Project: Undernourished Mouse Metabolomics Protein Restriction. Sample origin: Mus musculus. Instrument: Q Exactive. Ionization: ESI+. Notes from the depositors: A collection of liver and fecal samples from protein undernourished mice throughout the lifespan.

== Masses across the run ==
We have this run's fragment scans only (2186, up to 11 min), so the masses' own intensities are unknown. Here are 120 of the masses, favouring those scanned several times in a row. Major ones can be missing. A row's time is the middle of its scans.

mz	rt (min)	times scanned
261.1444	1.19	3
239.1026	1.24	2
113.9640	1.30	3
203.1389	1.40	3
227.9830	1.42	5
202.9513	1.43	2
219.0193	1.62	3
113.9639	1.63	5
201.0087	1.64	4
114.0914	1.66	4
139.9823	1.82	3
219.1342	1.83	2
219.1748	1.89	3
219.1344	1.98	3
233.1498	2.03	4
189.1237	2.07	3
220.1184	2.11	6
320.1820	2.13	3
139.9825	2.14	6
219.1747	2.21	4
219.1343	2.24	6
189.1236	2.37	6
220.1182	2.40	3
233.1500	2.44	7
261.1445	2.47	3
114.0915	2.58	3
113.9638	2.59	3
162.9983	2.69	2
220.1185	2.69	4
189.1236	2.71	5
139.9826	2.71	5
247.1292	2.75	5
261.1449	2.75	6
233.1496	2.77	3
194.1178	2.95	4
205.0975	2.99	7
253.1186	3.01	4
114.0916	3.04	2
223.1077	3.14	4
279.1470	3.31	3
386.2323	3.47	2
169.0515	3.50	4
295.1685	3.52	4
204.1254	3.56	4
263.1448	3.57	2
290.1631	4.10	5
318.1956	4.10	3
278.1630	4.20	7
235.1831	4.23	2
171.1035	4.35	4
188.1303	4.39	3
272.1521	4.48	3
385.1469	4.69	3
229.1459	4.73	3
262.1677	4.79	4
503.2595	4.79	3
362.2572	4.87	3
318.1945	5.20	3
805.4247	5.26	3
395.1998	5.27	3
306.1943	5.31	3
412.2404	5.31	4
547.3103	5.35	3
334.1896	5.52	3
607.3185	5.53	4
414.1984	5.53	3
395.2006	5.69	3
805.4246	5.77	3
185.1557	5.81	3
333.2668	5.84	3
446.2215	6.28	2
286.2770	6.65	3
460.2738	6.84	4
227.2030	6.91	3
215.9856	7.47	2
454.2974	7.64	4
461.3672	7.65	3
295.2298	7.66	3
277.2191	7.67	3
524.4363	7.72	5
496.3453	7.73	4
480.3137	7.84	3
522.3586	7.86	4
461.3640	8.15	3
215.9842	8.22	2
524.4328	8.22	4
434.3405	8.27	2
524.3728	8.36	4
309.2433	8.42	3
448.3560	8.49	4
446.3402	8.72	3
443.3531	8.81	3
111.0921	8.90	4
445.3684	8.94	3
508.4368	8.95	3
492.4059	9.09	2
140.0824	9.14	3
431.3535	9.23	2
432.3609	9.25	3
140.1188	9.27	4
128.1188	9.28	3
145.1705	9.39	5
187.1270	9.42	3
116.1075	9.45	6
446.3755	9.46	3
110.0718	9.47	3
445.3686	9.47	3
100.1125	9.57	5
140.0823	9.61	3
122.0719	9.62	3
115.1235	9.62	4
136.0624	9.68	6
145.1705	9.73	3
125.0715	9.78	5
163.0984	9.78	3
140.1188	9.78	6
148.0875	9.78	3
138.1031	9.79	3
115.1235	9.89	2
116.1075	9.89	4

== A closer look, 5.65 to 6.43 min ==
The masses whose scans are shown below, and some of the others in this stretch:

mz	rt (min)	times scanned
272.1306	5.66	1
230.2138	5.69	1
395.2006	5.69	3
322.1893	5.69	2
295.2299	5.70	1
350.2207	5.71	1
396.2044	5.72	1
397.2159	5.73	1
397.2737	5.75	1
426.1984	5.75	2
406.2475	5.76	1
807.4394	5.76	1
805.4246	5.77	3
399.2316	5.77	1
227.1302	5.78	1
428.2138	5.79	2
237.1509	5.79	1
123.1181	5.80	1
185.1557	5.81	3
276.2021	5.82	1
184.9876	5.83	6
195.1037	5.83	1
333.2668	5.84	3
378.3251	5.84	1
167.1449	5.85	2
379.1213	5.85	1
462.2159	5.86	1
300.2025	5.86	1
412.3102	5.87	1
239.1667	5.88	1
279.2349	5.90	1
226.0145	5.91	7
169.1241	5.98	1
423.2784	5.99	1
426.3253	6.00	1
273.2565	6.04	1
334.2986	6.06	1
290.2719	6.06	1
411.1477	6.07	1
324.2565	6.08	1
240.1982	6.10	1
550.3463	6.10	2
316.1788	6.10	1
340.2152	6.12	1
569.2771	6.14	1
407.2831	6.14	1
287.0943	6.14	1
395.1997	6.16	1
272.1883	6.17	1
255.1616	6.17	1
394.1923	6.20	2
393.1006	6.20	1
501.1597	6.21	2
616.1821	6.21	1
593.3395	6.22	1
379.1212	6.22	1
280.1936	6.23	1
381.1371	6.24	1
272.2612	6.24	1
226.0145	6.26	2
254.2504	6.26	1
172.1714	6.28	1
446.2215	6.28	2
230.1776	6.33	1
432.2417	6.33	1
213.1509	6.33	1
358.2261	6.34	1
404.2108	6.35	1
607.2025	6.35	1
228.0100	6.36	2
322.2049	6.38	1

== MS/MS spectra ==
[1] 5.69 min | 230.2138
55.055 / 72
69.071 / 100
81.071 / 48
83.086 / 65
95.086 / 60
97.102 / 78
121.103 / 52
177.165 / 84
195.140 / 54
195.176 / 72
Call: The ion is C13H28NO2+. Likely class: Fatty Acyls.
Peaks: 195.176: C13H23O+ (H2O + NH3 lost) | 177.165: C13H21+ (2 H2O + NH3 lost) | 121.103: C9H13+ | 97.102: C7H13+ | 95.086: C7H11+ | 83.086: C6H11+ | 81.071: C6H9+ | 69.071: C5H9+ | 55.055: C4H7+

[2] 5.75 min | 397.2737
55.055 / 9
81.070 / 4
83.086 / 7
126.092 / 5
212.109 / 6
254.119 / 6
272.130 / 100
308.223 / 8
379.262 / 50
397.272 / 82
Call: Candidate ion formulas, none certain: C21H37N2O5+ 0.18. Mass differences fit H2O to 379.262. Small ions: 83.086 C6H11+, 55.055 C4H7+.

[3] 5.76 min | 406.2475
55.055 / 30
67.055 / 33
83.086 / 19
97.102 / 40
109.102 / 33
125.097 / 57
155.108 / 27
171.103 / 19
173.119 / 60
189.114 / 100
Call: Ion C19H36NO8+, likely [M+NH4]+ of C19H32O8; structure open. This scan alone may not settle the call.
Peaks: 189.114: C9H17O4+ | 173.119: C9H17O3+ | 171.103: C9H15O3+ | 155.108: C9H15O2+ | 125.097: C8H13O+ | 109.102: C8H13+ | 97.102: C7H13+ | 83.086: C6H11+ | 67.055: C5H7+ | 55.055: C4H7+
Structure candidates for C19H32O8 [M+NH4]+, most likely first: 9-(8-carboxyoctanoyloxymethoxy)-9-oxononanoic acid, O=C(O)CCCCCCCC(=O)OCOC(=O)CCCCCCCC(=O)O: 0.16 | O=C(O)CCCCCCCC(=O)OC(CCCCCCCC(=O)O)C(=O)O (in silico): 0.03 | none of these: 0.81

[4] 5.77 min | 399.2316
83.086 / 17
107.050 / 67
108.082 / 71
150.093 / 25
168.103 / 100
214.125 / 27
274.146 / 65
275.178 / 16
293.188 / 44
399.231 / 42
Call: Ion C23H31N2O4+, likely [M+H]+ of C23H30N2O4; structure open. This scan alone may not settle the call.
Peaks: 399.231: C23H31N2O4+ (precursor) | 274.146: C16H20NO3+ | 214.125: C14H16NO+ | 168.103: C9H14NO2+ | 150.093: C9H12NO+ | 108.082: C7H10N+ | 107.050: C7H7O+ | 83.086: C6H11+

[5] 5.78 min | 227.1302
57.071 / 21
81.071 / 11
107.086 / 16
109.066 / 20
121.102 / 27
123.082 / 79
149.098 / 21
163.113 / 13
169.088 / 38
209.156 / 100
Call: Ion C12H19O4+, likely [M+H]+ of C12H18O4; structure open.
Peaks: 169.088: C9H13O3+ (C3H6O lost) | 163.113: C11H15O+ (CH2O2 + H2O lost) | 149.098: C10H13O+ (C2H6O3 lost) | 123.082: C8H11O+ | 121.102: C9H13+ | 109.066: C7H9O+ | 107.086: C8H11+ | 81.071: C6H9+ | 57.071: C4H9+

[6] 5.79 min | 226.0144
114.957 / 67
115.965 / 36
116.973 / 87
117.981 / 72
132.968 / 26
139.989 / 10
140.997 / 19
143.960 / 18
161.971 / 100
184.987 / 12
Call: Likely inorganic or metal-containing ion.

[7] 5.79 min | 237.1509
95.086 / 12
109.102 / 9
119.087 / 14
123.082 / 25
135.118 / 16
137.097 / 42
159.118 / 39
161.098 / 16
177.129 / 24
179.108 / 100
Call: Ion C14H21O3+, likely [M+H]+ of C14H20O3; structure open. This scan alone may not settle the call.
Peaks: 179.108: C11H15O2+ (C3H6O lost) | 177.129: C12H17O+ (C2H4O2 lost) | 161.098: C11H13O+ (C3H8O2 lost) | 159.118: C12H15+ (C2H6O3 lost) | 137.097: C9H13O+ | 135.118: C10H15+ | 123.082: C8H11O+ | 119.087: C9H11+ | 109.102: C8H13+ | 95.086: C7H11+
Structure candidates for C14H20O3 [M+H]+, most likely first: CC(=O)C=C(C)C12OOC(C=C1C)CC2(C)C: 0.38 | CC(=O)C=C(C)C12OC1(C)C1OC1CC2(C)C: 0.10 | 4-[5-(4-oxopentan-2-yl)furan-2-yl]pentan-2-one, CC(=O)CC(C)c1ccc(C(C)CC(C)=O)o1: 0.08 | none of these: 0.44

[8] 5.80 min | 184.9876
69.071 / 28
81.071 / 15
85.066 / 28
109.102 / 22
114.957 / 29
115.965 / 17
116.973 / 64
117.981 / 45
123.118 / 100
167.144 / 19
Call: Likely inorganic or metal-containing ion. This scan alone may not settle the call.

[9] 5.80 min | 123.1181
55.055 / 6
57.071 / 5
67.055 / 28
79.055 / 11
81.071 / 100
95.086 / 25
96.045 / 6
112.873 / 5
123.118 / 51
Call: The ion is C9H15+.
Peaks: 123.118: C9H15+ (precursor) | 95.086: C7H11+ (C2H4 lost) | 81.071: C6H9+ (C3H6 lost) | 79.055: C6H7+ (C3H8 lost) | 67.055: C5H7+ (C4H8 lost) | 57.071: C4H9+ (C5H6 lost) | 55.055: C4H7+ (C5H8 lost)

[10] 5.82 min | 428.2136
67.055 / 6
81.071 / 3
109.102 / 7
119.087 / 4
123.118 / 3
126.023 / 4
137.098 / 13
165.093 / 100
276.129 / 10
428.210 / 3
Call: Ion C21H34NO6S+, likely [M+H]+ of C21H33NO6S; structure open. Likely class: Benzopyrans.
Peaks: 428.210: C21H34NO6S+ (precursor) | 276.129: C12H22NO4S+ | 165.093: C10H13O2+ | 137.098: C9H13O+ | 126.023: C2H8NO3S+ | 109.102: C8H13+ | 67.055: C5H7+
Structure candidates for C21H33NO6S [M+H]+, most likely first: Cc1c(C)c2c(c(C)c1O)CCC(C)(CCCC(C)C(=O)NCCS(=O)(=O)O)O2 (in silico): 0.18 | none of these: 0.82

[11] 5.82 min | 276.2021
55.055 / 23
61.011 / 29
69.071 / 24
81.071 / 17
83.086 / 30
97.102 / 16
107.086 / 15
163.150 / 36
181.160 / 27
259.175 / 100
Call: Ion formula probably C14H30NO2S+. This scan alone may not settle the call.
Peaks: 259.175: C14H27O2S+ (NH3 lost) | 181.160: C12H21O+ | 163.150: C12H19+ | 107.086: C8H11+ | 97.102: C7H13+ | 83.086: C6H11+ | 81.071: C6H9+ | 69.071: C5H9+ | 61.011: C2H5S+ | 55.055: C4H7+
Structure candidates for C14H26O2S [M+NH4]+, most likely first: CCCCCCCCCC1CC(=O)OCCS1 (in silico): 0.10 | none of these: 0.90

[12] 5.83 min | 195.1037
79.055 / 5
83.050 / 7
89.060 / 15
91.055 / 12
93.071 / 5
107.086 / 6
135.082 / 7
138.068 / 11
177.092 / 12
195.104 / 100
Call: Ion formula probably C11H15O3+.
Peaks: 195.104: C11H15O3+ (precursor) | 177.092: C11H13O2+ (H2O lost) | 135.082: C9H11O+ (C2H4O2 lost) | 107.086: C8H11+ (C3H4O3 lost) | 93.071: C7H9+ | 91.055: C7H7+ | 83.050: C5H7O+ | 79.055: C6H7+

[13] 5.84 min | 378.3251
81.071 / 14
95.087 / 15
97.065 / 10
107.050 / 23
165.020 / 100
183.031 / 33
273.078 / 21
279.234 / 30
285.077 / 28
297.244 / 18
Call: Ion formula probably C20H44NO5+. This scan alone may not settle the call.

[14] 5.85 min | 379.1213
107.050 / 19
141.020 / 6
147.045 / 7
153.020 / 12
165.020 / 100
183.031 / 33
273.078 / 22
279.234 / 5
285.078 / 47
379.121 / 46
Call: Ion C22H19O6+, likely [M+H]+ of C22H18O6; structure open. This scan alone may not settle the call.
Peaks: 379.121: C22H19O6+ (precursor) | 285.078: C16H13O5+ (C6H6O lost) | 273.078: C15H13O5+ | 183.031: C8H7O5+ | 165.020: C8H5O4+ | 153.020: C7H5O4+ | 147.045: C9H7O2+ | 141.020: C6H5O4+ | 107.050: C7H7O+
Structure candidates for C22H18O6 [M+H]+, most likely first: Phelligrin A, O=C1CC(c2ccc(O)cc2)Oc2cc(O)c(Cc3ccccc3O)c(O)c21: 0.13 | O=C1CC(c2ccc(O)cc2)Oc2c(Cc3ccc(O)cc3)c(O)cc(O)c21: 0.04 | O=C1CC(c2ccc(O)cc2)Oc2c(Cc3ccccc3O)c(O)cc(O)c21 (in silico): 0.03 | none of these: 0.80

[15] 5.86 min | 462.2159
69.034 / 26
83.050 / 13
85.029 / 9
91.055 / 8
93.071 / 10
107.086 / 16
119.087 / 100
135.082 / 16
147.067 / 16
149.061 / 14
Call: Ion C24H32NO8+, likely [M+NH4]+ of C24H28O8; structure open.
Peaks: 149.061: C9H9O2+ | 147.067: C6H11O4+ | 135.082: C9H11O+ | 119.087: C9H11+ | 107.086: C8H11+ | 93.071: C7H9+ | 91.055: C7H7+ | 85.029: C4H5O2+ | 83.050: C5H7O+ | 69.034: C4H5O+

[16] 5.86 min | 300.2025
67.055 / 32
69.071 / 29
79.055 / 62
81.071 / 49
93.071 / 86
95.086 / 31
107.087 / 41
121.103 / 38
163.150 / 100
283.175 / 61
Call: Ion formula probably C16H30NO2S+. This scan alone may not settle the call.
Peaks: 283.175: C16H27O2S+ (NH3 lost) | 163.150: C12H19+ | 121.103: C9H13+ | 107.087: C8H11+ | 95.086: C7H11+ | 93.071: C7H9+ | 81.071: C6H9+ | 79.055: C6H7+ | 69.071: C5H9+ | 67.055: C5H7+

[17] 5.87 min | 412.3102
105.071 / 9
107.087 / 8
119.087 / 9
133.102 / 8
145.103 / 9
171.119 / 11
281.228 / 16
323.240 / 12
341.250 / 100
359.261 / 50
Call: [M+NH4]+ of C23H38O5; best candidate, uncertain: Norcholic acid, CC(CC(=O)O)C1CCC2C3C(O)CC4CC(O)CCC4(C)C3CC(O)C12C. Likely class: Steroids and steroid derivatives.
Peaks: 359.261: C23H35O3+ (2 H2O + NH3 lost) | 341.250: C23H33O2+ | 323.240: C23H31O+ | 281.228: C21H29+ | 171.119: C13H15+ | 145.103: C11H13+ | 133.102: C10H13+ | 119.087: C9H11+ | 107.087: C8H11+ | 105.071: C8H9+
Structure candidates for C23H38O5 [M+NH4]+, most likely first: Norcholic acid, CC(CC(=O)O)C1CCC2C3C(O)CC4CC(O)CCC4(C)C3CC(O)C12C: 0.52 | CC(CCC(=O)O)C1CCC2C1C(O)CC1C2C(O)CC2CC(O)CCC21C: 0.08 | CC(CCC(=O)O)C1CCC2C3C(O)CC4CC(O)CCC4C3CC(O)C12C: 0.05 | Noravicholic acid, CC(CC(=O)O)C1C(O)CC2C3C(O)CC4CC(O)CCC4(C)C3CCC21C: 0.04 | CC(CCC(=O)O)C1C(O)CC2C1CCC1C2C(O)CC2CC(O)CCC21C: 0.04 | none of these: 0.27

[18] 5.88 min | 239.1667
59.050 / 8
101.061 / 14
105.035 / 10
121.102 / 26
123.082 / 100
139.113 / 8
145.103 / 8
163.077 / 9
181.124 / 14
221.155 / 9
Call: Ion C14H23O3+, likely [M+H]+ of C14H22O3; structure open. This scan alone may not settle the call.
Peaks: 221.155: C14H21O2+ (H2O lost) | 181.124: C11H17O2+ (C3H6O lost) | 145.103: C11H13+ | 139.113: C9H15O+ | 123.082: C8H11O+ | 121.102: C9H13+ | 105.035: C7H5O+ | 101.061: C5H9O2+ | 59.050: C3H7O+

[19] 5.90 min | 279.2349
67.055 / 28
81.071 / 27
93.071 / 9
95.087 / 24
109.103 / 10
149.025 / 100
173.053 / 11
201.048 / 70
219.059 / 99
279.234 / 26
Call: The ion is C18H31O2+. This scan alone may not settle the call.

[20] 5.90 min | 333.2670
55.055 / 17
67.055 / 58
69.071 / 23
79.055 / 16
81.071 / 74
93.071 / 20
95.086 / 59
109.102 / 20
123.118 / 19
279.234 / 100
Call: Level 4: C21H35NO2+.
Peaks: 279.234: C18H31O2+ (C3H4N lost) | 123.118: C9H15+ | 109.102: C8H13+ | 95.086: C7H11+ | 93.071: C7H9+ | 81.071: C6H9+ | 79.055: C6H7+ | 69.071: C5H9+ | 67.055: C5H7+ | 55.055: C4H7+

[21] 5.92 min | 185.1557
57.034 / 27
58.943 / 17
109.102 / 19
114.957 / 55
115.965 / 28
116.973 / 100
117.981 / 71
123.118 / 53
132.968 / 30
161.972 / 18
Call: The ion is C11H21O2+. This scan alone may not settle the call. Much of the strong signal is not assigned to this ion.

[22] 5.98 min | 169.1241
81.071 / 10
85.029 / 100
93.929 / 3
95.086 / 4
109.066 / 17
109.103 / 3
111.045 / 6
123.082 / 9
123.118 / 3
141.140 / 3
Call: Ion formula probably C10H17O2+.
Peaks: 123.082: C8H11O+ (C2H6O lost) | 111.045: C6H7O2+ (C4H10 lost) | 109.066: C7H9O+ (C3H8O lost) | 95.086: C7H11+ (C3H6O2 lost) | 85.029: C4H5O2+ (C6H12 lost) | 81.071: C6H9+ (C4H8O2 lost)

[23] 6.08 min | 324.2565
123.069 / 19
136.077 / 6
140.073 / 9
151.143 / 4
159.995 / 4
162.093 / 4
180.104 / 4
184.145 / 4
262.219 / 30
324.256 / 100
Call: Candidate ion formulas, none certain: C19H34NO3+ 0.21. Small ions: 140.073 C7H10NO2+.

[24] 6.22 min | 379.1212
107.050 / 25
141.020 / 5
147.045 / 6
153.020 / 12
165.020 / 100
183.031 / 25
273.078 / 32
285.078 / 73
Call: Ion C22H19O6+, likely [M+H]+ of C22H18O6; structure open. This scan alone may not settle the call.
Peaks: 285.078: C16H13O5+ (C6H6O lost) | 273.078: C15H13O5+ | 183.031: C8H7O5+ | 165.020: C8H5O4+ | 153.020: C7H5O4+ | 147.045: C9H7O2+ | 141.020: C6H5O4+ | 107.050: C7H7O+
Structure candidates for C22H18O6 [M+H]+, most likely first: Phelligrin A, O=C1CC(c2ccc(O)cc2)Oc2cc(O)c(Cc3ccccc3O)c(O)c21: 0.13 | O=C1CC(c2ccc(O)cc2)Oc2c(Cc3ccc(O)cc3)c(O)cc(O)c21: 0.04 | O=C1CC(c2ccc(O)cc2)Oc2c(Cc3ccccc3O)c(O)cc(O)c21 (in silico): 0.03 | none of these: 0.80

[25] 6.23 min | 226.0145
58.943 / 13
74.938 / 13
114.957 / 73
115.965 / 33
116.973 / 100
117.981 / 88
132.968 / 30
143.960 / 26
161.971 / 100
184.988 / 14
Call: Likely inorganic or metal-containing ion.

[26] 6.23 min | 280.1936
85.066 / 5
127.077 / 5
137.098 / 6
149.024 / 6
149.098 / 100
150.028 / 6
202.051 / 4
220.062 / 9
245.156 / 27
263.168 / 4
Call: Candidate ion formulas, none certain: C16H26NO3+ 0.52. Under C16H26NO3+: fragments: 245.156 C16H21O2+, 149.098 C10H13O+, 149.024 C8H5O3+, 137.098 C9H13O+, 127.077 C7H11O2+, 85.066 C5H9O+. Mass differences fit H2O + NH3 to 245.156.

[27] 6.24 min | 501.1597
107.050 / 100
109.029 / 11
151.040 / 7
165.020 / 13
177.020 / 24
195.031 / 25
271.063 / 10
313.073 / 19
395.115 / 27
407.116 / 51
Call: Ion C29H25O8+, likely [M+H]+ of C29H24O8; structure open. This scan alone may not settle the call.
Peaks: 407.116: C23H19O7+ (C6H6O lost) | 395.115: C22H19O7+ | 313.073: C17H13O6+ | 271.063: C15H11O5+ | 195.031: C9H7O5+ | 177.020: C9H5O4+ | 165.020: C8H5O4+ | 151.040: C8H7O3+ | 109.029: C6H5O2+ | 107.050: C7H7O+
Structure candidates for C29H24O8 [M+H]+, most likely first: gericudranin D, O=C1c2c(O)c(Cc3ccc(O)cc3)c(O)c(Cc3ccc(O)cc3)c2OC(c2ccc(O)cc2)C1O: 0.11 | none of these: 0.89

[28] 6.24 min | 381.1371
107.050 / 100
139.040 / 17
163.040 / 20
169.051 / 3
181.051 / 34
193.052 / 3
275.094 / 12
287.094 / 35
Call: Ion C22H21O6+, likely [M+H]+ of C22H20O6; structure open. This scan alone may not settle the call.
Peaks: 287.094: C16H15O5+ (C6H6O lost) | 275.094: C15H15O5+ | 181.051: C9H9O4+ | 163.040: C9H7O3+ | 139.040: C7H7O3+ | 107.050: C7H7O+
Structure candidates for C22H20O6 [M+H]+, most likely first: O=C(CCc1ccc(O)cc1)c1c(O)cc(O)c(Cc2ccccc2O)c1O (in silico): 0.14 | CC(=O)c1c(O)c(Cc2ccccc2O)c(O)c(Cc2ccccc2O)c1O: 0.03 | none of these: 0.83

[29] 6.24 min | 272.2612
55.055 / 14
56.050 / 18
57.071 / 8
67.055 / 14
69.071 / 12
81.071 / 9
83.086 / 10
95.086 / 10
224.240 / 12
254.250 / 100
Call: Ion C16H34NO2+, likely [M+H]+ of C16H33NO2; structure open. This scan alone may not settle the call.
Peaks: 254.250: C16H32NO+ (H2O lost) | 224.240: C15H30N+ (CH4O2 lost) | 95.086: C7H11+ | 83.086: C6H11+ | 81.071: C6H9+ | 69.071: C5H9+ | 67.055: C5H7+ | 57.071: C4H9+ | 56.050: C3H6N+ | 55.055: C4H7+
Structure candidates for C16H33NO2 [M+H]+, most likely first: 3-dehydrohexadecasphinganine, CCCCCCCCCCCCCC(=O)C(N)CO: 0.10 | CCCCCCCCCCC1CCC(O)C(CO)N1 (in silico): 0.05 | 2-dodecyl-4-(hydroxymethyl)azetidin-3-ol, CCCCCCCCCCCCC1NC(CO)C1O: 0.04 | none of these: 0.81

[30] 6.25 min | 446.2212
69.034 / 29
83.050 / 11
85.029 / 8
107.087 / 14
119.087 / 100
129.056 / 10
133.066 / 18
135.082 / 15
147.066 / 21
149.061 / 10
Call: Candidate ion formulas, none certain: C21H36NO7S+ 0.46; C24H32NO7+ 0.11. Small ions: 107.087 C8H11+, 85.029 C4H5O2+.

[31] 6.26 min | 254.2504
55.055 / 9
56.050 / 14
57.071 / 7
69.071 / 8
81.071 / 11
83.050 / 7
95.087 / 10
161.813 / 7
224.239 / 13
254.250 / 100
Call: Elutes with scan 29, and together they fit one molecule, C16H33NO2, as [M+H]+ there and [M+H-H2O]+ here. The ion is then C16H32NO+.
Peaks: 254.250: C16H32NO+ (precursor) | 224.239: C15H30N+ (CH2O lost) | 95.087: C7H11+ | 83.050: C5H7O+ | 81.071: C6H9+ | 69.071: C5H9+ | 57.071: C4H9+ | 56.050: C3H6N+ | 55.055: C4H7+

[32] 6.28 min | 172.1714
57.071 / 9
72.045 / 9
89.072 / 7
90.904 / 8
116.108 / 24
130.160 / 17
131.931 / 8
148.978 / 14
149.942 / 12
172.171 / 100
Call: Ion C10H22NO+, likely [M+H]+ of C10H21NO; structure open. Likely class: Carboxylic acids and derivatives.
Peaks: 172.171: C10H22NO+ (precursor) | 130.160: C8H20N+ (C2H2O lost) | 116.108: C6H14NO+ (C4H8 lost) | 72.045: C3H6NO+ | 57.071: C4H9+
Structure candidates for C10H21NO [M+H]+, most likely first: N,N-Dibutylacetamide, CCCCN(CCCC)C(C)=O: 0.50 | none of these: 0.50

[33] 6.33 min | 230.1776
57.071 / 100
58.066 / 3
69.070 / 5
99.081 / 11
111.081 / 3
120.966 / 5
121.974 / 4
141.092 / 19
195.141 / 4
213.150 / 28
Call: Ion C12H24NO3+, likely [M+NH4]+ of C12H20O3; structure open. This scan alone may not settle the call.
Peaks: 213.150: C12H21O3+ (NH3 lost) | 141.092: C8H13O2+ (C4H11NO lost) | 99.081: C6H11O+ | 69.070: C5H9+ | 57.071: C4H9+

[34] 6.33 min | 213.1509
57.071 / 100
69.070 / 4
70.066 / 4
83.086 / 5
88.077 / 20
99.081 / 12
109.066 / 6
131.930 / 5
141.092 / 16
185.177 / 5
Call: Elutes with scan 33, and together they fit one molecule, C12H20O3, as [M+NH4]+ there and [M+H]+ here. So this ion is probably C12H21O3+.
Peaks: 141.092: C8H13O2+ (C4H8O lost) | 109.066: C7H9O+ | 99.081: C6H11O+ | 83.086: C6H11+ | 69.070: C5H9+ | 57.071: C4H9+

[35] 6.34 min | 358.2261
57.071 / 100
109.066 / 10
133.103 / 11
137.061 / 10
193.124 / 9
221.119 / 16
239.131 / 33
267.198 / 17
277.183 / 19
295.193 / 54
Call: Candidate ion formulas, none certain: C18H32NO6+ 0.13. Small ions: 57.071 C4H9+.

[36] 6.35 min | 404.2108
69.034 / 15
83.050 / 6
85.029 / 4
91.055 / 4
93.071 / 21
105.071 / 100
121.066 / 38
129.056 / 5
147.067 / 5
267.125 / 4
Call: Level 2: Prazobind | C23H27N5O3 | [M+H-H2O]+ | COc1cc2nc(N3CCN(C(=O)C4=CC5C=CC4CC5)CC3)nc(N)c2cc1OC.
Peaks: 147.067: C7H7N4+ | 121.066: C8H9O+ | 105.071: C8H9+ | 93.071: C7H9+ | 69.034: C4H5O+

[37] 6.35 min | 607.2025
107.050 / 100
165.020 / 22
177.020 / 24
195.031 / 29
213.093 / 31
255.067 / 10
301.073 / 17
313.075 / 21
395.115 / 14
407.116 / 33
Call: Ion C36H31O9+, likely [M+H]+ of C36H30O9; structure open.
Peaks: 407.116: C23H19O7+ | 395.115: C22H19O7+ | 301.073: C16H13O6+ | 255.067: C15H11O4+ | 213.093: C14H13O2+ | 195.031: C9H7O5+ | 177.020: C9H5O4+ | 165.020: C8H5O4+ | 107.050: C7H7O+

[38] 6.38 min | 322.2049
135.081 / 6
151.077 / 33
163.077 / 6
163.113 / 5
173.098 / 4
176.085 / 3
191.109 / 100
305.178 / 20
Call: The ion is C18H28NO4+.
Peaks: 305.178: C18H25O4+ (NH3 lost) | 191.109: C12H15O2+ | 173.098: C12H13O+ | 163.113: C11H15O+ | 163.077: C10H11O2+ | 151.077: C9H11O2+ | 135.081: C9H11O+

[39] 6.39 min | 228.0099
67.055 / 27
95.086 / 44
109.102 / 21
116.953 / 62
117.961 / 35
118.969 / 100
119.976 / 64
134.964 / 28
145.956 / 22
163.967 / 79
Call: Likely inorganic or metal-containing ion.

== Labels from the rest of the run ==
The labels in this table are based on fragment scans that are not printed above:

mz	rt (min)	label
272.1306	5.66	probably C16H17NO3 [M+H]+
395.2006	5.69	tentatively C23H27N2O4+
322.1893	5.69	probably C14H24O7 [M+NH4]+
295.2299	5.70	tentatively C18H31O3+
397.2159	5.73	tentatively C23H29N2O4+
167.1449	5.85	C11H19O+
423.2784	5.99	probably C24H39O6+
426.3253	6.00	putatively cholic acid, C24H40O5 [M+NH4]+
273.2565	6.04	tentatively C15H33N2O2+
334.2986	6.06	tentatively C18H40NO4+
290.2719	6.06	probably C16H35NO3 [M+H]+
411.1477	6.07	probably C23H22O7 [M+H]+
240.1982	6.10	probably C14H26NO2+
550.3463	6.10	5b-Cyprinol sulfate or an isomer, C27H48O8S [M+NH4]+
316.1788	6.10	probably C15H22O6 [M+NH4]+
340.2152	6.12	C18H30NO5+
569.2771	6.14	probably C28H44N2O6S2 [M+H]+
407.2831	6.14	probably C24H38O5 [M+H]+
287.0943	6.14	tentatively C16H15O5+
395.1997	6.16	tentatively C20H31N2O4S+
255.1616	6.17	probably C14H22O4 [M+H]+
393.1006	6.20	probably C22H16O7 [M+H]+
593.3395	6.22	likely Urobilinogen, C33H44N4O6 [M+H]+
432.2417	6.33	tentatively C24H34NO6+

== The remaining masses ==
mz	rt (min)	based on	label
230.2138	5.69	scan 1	C13H28NO2+
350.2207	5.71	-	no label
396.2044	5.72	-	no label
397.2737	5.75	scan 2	no label
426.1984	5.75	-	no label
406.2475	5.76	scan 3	probably C19H32O8 [M+NH4]+
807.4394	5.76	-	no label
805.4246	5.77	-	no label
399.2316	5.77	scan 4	probably C23H30N2O4 [M+H]+
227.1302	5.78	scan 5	probably C12H18O4 [M+H]+
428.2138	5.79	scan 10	probably C21H33NO6S [M+H]+
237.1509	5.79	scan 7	probably C14H20O3 [M+H]+
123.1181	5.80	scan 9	C9H15+
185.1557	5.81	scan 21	probably C11H21O2+ (the spectrum may be mixed)
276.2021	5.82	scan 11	tentatively C14H30NO2S+
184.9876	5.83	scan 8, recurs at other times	probably an inorganic or metal-containing ion (perhaps background, or a peak's tail)
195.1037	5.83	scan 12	tentatively C11H15O3+
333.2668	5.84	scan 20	C21H35NO2+
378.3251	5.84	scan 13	tentatively C20H44NO5+
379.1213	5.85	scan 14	probably C22H18O6 [M+H]+
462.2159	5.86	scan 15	probably C24H28O8 [M+NH4]+
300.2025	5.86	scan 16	tentatively C16H30NO2S+
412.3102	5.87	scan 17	tentatively Norcholic acid, C23H38O5 [M+NH4]+
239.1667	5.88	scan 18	probably C14H22O3 [M+H]+
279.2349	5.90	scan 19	probably C18H31O2+
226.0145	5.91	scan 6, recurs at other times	probably an inorganic or metal-containing ion (perhaps background, or a peak's tail)
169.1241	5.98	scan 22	tentatively C10H17O2+
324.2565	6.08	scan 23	no label
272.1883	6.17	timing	probably [M+NH4]+ of the molecule that gives 255.1616 (C14H22O4)
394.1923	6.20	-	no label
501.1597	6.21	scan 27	probably C29H24O8 [M+H]+
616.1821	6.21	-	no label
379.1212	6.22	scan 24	probably C22H18O6 [M+H]+
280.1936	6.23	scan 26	no label
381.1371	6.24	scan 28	probably C22H20O6 [M+H]+
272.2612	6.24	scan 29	probably C16H33NO2 [M+H]+
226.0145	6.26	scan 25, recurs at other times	probably an inorganic or metal-containing ion (perhaps background, or a peak's tail)
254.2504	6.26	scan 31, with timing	probably [M+H-H2O]+ of the molecule that gives 272.2612 (C16H33NO2)
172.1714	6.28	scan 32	probably C10H21NO [M+H]+
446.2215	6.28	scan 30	no label
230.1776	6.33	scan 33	probably C12H20O3 [M+NH4]+
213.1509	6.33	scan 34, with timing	probably [M+H]+ of the molecule that gives 230.1776 (C12H20O3)
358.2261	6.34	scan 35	no label
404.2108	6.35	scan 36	putatively Prazobind, C23H27N5O3 [M+H-H2O]+
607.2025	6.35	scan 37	probably C36H30O9 [M+H]+
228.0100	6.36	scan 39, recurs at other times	probably an inorganic or metal-containing ion (perhaps background, or a peak's tail)
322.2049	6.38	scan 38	C18H28NO4+

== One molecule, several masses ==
- At 6.17 min, 2 masses probably come from one molecule, C14H22O4: 255.1616 [M+H]+ and 272.1883 [M+NH4]+.
- At 6.24 min, 2 masses probably come from one molecule, C16H33NO2: 272.2612 [M+H]+ and 254.2504 [M+H-H2O]+.
- At 6.33 min, 2 masses probably come from one molecule, C12H20O3: 230.1776 [M+NH4]+ and 213.1509 [M+H]+.